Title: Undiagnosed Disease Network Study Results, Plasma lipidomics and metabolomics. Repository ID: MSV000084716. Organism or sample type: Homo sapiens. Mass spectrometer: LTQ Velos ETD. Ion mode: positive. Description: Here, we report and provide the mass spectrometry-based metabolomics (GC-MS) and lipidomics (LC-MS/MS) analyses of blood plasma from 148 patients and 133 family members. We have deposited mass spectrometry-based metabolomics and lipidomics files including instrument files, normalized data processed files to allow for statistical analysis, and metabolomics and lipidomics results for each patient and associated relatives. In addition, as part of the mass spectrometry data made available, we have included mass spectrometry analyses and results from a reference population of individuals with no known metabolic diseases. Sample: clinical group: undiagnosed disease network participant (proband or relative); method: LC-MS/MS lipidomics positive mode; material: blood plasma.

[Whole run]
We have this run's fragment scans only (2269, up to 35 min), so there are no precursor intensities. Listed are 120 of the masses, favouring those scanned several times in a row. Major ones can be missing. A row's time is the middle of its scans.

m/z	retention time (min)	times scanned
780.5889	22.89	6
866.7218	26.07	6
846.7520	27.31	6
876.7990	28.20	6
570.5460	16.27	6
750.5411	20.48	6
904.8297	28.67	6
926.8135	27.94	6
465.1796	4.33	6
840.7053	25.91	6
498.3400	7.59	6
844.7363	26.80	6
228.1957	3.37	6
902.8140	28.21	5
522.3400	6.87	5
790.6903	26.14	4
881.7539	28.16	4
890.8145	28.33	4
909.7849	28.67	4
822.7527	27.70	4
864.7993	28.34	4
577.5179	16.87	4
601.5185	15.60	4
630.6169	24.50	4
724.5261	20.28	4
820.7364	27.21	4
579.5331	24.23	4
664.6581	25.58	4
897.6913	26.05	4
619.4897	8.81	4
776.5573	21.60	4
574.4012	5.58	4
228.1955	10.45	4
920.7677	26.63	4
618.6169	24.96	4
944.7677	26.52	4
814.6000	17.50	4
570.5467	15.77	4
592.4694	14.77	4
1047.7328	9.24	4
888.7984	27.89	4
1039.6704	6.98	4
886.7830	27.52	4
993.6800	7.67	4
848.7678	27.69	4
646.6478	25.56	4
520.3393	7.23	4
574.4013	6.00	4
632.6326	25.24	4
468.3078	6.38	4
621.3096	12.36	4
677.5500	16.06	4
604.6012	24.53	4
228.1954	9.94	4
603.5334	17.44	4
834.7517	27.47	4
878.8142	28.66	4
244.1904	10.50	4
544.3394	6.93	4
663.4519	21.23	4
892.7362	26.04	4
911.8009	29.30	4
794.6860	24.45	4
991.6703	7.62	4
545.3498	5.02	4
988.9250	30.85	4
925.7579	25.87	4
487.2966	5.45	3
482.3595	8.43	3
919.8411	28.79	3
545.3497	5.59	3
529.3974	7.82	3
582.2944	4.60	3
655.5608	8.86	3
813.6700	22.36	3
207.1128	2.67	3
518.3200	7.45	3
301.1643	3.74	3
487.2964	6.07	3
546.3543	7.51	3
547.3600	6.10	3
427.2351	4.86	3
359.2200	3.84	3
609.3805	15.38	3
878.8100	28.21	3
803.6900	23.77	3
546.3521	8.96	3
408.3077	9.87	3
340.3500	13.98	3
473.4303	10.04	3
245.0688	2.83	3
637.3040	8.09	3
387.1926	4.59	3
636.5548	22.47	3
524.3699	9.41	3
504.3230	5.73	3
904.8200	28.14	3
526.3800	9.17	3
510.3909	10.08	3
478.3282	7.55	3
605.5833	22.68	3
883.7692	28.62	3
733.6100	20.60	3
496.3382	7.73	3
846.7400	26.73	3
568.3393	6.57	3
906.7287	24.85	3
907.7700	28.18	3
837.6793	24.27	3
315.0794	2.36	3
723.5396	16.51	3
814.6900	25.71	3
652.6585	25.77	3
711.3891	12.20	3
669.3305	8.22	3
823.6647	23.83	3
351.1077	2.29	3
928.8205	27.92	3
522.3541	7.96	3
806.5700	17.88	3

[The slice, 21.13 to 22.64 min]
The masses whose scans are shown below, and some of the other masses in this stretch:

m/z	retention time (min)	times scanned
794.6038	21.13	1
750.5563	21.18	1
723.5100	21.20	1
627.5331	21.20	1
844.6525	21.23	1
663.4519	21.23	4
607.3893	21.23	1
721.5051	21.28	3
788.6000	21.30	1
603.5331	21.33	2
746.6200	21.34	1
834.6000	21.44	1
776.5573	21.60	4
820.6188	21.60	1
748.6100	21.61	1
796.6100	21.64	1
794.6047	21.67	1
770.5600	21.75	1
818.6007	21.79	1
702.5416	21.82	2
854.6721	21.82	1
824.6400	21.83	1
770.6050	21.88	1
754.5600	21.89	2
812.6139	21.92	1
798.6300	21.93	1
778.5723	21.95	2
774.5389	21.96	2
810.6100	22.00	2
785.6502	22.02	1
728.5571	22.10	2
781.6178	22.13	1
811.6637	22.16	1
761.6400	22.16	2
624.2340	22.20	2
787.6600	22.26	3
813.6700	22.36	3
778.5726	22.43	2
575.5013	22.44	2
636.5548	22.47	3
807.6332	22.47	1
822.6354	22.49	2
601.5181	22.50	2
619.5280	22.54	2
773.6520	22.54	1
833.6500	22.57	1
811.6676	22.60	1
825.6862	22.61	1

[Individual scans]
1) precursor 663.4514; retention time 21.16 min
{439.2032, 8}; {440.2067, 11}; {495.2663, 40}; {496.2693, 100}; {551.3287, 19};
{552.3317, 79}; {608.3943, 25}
Likely Tris(2,4-di-tert-butylphenyl)phosphate, CC(C)(C)c1ccc(OP(=O)(Oc2ccc(C(C)(C)C)cc2C(C)(C)C)Oc2ccc(C(C)(C)C)cc2C(C)(C)C)c(C(C)(C)C)c1 (C42H63O4P, [M+H]+).

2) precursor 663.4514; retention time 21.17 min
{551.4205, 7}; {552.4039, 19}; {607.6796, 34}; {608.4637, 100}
Composition C42H64O4P+; not identified further. A better scan would help confirm this. Much of the strong signal is not assigned to this ion.

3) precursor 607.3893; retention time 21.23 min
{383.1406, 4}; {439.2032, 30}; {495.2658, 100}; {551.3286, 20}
Ion C38H56O4P+, likely [M+H]+ of C38H55O4P; structure open. Confidence 0.88. Likely class: Organic phosphoric acids and derivatives.
Assigned peaks:
- 383.1406: C22H24O4P+
- 439.2032: C26H32O4P+
- 495.2658: C30H40O4P+
- 551.3286: C34H48O4P+
Chance of each structure for C38H55O4P [M+H]+:
- CC(C)(C)c1ccc(OP(=O)(Oc2ccc(C(C)(C)C)cc2C(C)(C)C)Oc2ccc(C(C)(C)C)cc2C(C)(C)C)cc1 (in silico): 0.16
- (2-tert-butylphenyl) bis(2,4-ditert-butylphenyl) phosphate, CC(C)(C)c1ccc(OP(=O)(Oc2ccccc2C(C)(C)C)Oc2ccc(C(C)(C)C)cc2C(C)(C)C)c(C(C)(C)C)c1: 0.04
- other: 0.80

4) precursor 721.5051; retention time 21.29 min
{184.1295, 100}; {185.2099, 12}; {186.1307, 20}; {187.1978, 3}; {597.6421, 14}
Best ion formula, uncertain: C38H73O12+. A better scan would help confirm this. Much of the strong signal is not assigned to this ion.

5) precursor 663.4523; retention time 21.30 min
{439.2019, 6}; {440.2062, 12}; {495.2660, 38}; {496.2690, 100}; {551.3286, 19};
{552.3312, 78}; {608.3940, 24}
Likely Tris(2,4-di-tert-butylphenyl)phosphate, CC(C)(C)c1ccc(OP(=O)(Oc2ccc(C(C)(C)C)cc2C(C)(C)C)Oc2ccc(C(C)(C)C)cc2C(C)(C)C)c(C(C)(C)C)c1 (C42H63O4P, [M+H]+).

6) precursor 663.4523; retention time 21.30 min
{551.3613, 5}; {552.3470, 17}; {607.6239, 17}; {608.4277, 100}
Composition C42H64O4P+; not identified further. A better scan would help confirm this.

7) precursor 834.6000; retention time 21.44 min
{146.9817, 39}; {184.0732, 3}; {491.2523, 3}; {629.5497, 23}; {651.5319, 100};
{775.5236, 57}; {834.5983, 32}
Best ion formula, uncertain: C46H86NNaO8P+. Confidence 0.59. Likely class: Glycerophospholipids.
Assigned peaks:
- 146.9817: C2H5NaO4P+
- 775.5236: C43H77NaO8P+
- 834.5983: C46H86NNaO8P+ precursor

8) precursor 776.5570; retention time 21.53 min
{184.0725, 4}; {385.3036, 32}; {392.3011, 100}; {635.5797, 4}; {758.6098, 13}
Best ion formula, uncertain: C45H79NO7P+. A better scan would help confirm this.

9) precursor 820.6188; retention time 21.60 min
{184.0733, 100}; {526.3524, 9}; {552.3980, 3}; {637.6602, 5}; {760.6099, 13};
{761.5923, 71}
Level 3: PC O-40:6 | C48H86NO7P | [M+H]+.
Assigned peaks:
- 184.0733: C5H15NO4P+

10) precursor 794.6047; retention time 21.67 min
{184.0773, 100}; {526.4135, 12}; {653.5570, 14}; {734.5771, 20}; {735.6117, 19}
Best ion formula, uncertain: C46H85NO7P+.

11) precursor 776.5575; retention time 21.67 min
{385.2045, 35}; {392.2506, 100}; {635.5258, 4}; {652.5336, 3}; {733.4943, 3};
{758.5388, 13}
Composition C45H79NO7P+; not identified further. Confidence 0.97. Likely class: Glycerophospholipids. A better scan would help confirm this.
Assigned peaks:
- 385.2045: C26H27NO2+•

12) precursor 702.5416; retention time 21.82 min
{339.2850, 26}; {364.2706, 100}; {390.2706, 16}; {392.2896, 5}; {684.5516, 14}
Composition C39H77NO7P+; not identified further. A better scan would help confirm this.

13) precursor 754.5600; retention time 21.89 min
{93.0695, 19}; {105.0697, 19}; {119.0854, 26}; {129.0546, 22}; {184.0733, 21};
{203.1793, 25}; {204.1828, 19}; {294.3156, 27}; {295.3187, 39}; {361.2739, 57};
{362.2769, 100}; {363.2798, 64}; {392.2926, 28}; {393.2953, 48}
Low-mass fragments fit 129.0546 C6H9O3+, 119.0854 C9H11+, 105.0697 C8H9+, 93.0695 C7H9+. Formula: undetermined. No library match.

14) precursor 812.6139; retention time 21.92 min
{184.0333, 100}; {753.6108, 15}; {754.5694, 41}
Composition C46H87NO8P+; not identified further. A better scan would help confirm this.

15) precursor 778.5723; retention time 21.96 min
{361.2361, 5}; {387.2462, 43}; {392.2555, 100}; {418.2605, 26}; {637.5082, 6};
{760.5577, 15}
Best ion formula, uncertain: C45H81NO7P+. Confidence 0.85. Likely class: Glycerophospholipids. A better scan would help confirm this.
Assigned peaks:
- 361.2361: C22H33O4+
- 392.2555: C19H39NO5P+

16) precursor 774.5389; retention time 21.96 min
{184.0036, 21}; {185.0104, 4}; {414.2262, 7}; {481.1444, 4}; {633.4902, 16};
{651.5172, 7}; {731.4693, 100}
Best ion formula, uncertain: C43H78NNaO7P+. A better scan would help confirm this. Much of the strong signal is not assigned to this ion.

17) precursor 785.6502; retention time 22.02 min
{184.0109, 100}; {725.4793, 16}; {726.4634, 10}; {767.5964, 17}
Best ion formula, uncertain: C45H90N2O6P+.

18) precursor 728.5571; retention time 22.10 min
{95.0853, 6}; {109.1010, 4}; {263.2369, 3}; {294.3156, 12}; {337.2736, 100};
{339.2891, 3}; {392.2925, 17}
Composition C41H79NO7P+; not identified further. Confidence 1.00. Likely class: Glycerophospholipids.
Assigned peaks:
- 95.0853: C7H11+
- 294.3156: C20H40N+
- 337.2736: C21H37O3+
- 392.2925: C20H43NO4P+

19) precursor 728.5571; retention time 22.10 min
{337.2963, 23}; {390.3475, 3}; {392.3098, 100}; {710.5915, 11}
Best ion formula, uncertain: C41H79NO7P+. A better scan would help confirm this.

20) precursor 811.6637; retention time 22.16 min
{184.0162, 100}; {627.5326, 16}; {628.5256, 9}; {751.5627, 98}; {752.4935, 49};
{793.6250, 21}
Best ion formula, uncertain: C47H92N2O6P+. A better scan would help confirm this. Much of the strong signal is not assigned to this ion.

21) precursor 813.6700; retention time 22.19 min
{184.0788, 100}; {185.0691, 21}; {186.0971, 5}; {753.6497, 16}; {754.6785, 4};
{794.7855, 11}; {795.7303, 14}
Best ion formula, uncertain: C47H92N2O6P+. What was isolated is the M+2 isotope of that ion.

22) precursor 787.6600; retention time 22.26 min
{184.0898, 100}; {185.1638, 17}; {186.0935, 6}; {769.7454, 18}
Best ion formula, uncertain: C45H90N2O6P+. What was isolated is the M+2 isotope of that ion.

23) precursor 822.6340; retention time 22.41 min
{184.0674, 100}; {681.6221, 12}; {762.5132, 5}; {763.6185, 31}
Best ion formula, uncertain: C48H89NO7P+. A better scan would help confirm this. Much of the strong signal is not assigned to this ion.

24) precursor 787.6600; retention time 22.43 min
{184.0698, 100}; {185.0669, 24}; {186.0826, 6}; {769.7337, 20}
Best ion formula, uncertain: C45H90N2O6P+. What was isolated is the M+2 isotope of that ion.

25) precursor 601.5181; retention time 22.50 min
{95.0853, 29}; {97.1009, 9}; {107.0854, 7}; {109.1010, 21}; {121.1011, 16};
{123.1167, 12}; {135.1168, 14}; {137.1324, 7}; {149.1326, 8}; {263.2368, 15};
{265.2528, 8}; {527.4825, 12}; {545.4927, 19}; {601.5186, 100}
Best ion formula, uncertain: C39H69O4+. Confidence 0.85.
Assigned peaks:
- 95.0853: C7H11+
- 97.1009: C7H13+
- 107.0854: C8H11+
- 109.1010: C8H13+
- 121.1011: C9H13+
- 123.1167: C9H15+
- 135.1168: C10H15+
- 137.1324: C10H17+
- 149.1326: C11H17+
- 263.2368: C18H31O+
- 265.2528: C18H33O+
- 527.4825: C36H63O2+
- 545.4927: C36H65O3+
- 601.5186: C39H69O4+ precursor

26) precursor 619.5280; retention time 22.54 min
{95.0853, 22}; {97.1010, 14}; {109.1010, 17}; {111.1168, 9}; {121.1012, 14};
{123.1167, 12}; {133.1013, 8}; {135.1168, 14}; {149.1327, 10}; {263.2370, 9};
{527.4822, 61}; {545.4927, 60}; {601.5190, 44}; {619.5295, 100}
Ion C39H71O5+, likely [M+H]+ of C39H70O5; structure open. Confidence 0.85.
Assigned peaks:
- 95.0853: C7H11+
- 97.1010: C7H13+
- 109.1010: C8H13+
- 111.1168: C8H15+
- 121.1012: C9H13+
- 123.1167: C9H15+
- 133.1013: C10H13+
- 135.1168: C10H15+
- 149.1327: C11H17+
- 263.2370: C18H31O+
- 527.4822: C36H63O2+
- 545.4927: C36H65O3+
- 601.5190: C39H69O4+
- 619.5295: C39H71O5+ precursor

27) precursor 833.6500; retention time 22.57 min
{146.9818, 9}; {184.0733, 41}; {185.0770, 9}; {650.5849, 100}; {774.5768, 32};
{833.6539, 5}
Ion C47H91N2NaO6P+, likely [M+Na]+ of C47H91N2O6P; structure open. Confidence 0.95. Likely class: Sphingolipids.
Assigned peaks:
- 146.9818: C2H5NaO4P+
- 774.5768: C44H82NNaO6P+
- 833.6539: C47H91N2NaO6P+ precursor

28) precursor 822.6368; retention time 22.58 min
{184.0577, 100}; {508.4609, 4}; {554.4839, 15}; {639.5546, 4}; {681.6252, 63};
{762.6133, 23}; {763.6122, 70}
Best ion formula, uncertain: C48H89NO7P+. A better scan would help confirm this.

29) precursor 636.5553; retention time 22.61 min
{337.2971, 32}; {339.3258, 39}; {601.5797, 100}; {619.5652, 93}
Appears at about the same time as scan 26, and the two masses fit one molecule, C39H70O5, as [M+H]+ there and [M+NH4]+ here. Going by this scan only: Likely inorganic or metal-containing ion. Confidence 0.80.

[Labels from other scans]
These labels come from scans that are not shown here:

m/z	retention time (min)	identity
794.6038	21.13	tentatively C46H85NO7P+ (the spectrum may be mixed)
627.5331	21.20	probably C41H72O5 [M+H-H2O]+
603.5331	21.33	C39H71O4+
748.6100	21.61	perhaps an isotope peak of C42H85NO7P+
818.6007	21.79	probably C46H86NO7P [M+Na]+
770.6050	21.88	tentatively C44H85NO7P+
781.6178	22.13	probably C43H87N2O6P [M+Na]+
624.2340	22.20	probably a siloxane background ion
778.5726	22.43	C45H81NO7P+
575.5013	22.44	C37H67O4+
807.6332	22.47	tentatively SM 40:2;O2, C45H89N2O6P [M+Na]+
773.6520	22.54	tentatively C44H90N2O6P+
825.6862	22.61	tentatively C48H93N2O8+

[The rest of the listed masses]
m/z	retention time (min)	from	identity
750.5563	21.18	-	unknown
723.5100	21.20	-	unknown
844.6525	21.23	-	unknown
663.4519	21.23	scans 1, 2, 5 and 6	likely Tris(2,4-di-tert-butylphenyl)phosphate, C42H63O4P [M+H]+, usually a lab contaminant
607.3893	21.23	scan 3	probably C38H55O4P [M+H]+
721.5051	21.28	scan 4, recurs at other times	tentatively C38H73O12+ (the spectrum may be mixed) (perhaps background, or a peak's tail)
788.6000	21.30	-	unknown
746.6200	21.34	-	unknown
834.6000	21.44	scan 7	tentatively C46H86NNaO8P+
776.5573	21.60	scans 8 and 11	tentatively C45H79NO7P+
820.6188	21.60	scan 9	PC O-40:6, C48H86NO7P [M+H]+
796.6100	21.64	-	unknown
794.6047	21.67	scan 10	tentatively C46H85NO7P+
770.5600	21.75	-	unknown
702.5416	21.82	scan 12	probably C39H77NO7P+
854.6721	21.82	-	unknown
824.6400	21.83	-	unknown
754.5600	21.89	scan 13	unknown
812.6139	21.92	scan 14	probably C46H87NO8P+
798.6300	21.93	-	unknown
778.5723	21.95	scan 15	tentatively C45H81NO7P+
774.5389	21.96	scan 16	tentatively C43H78NNaO7P+ (the spectrum may be mixed)
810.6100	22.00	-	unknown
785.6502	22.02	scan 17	tentatively C45H90N2O6P+
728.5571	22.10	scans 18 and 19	C41H79NO7P+
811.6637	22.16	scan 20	tentatively C47H92N2O6P+ (the spectrum may be mixed)
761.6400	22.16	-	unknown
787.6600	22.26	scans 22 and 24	perhaps an isotope peak of C45H90N2O6P+
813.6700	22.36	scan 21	perhaps an isotope peak of C47H92N2O6P+
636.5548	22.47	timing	probably [M+NH4]+ of the molecule that gives 619.5280 (C39H70O5)
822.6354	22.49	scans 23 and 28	tentatively C48H89NO7P+ (the spectrum may be mixed)
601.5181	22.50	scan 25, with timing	probably [M+H-H2O]+ of the molecule that gives 619.5280 (C39H70O5)
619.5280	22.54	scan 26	probably C39H70O5 [M+H]+
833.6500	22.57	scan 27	probably C47H91N2O6P [M+Na]+
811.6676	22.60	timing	probably [M+H]+ of the molecule that gives 833.6500 (C47H91N2O6P)

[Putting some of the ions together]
- At 22.54 min, 3 masses probably come from one molecule, C39H70O5: 619.5280 [M+H]+, 636.5548 [M+NH4]+ and 601.5181 [M+H-H2O]+.
- At 22.57 min, 2 masses probably come from one molecule, C47H91N2O6P: 833.6500 [M+Na]+ and 811.6676 [M+H]+.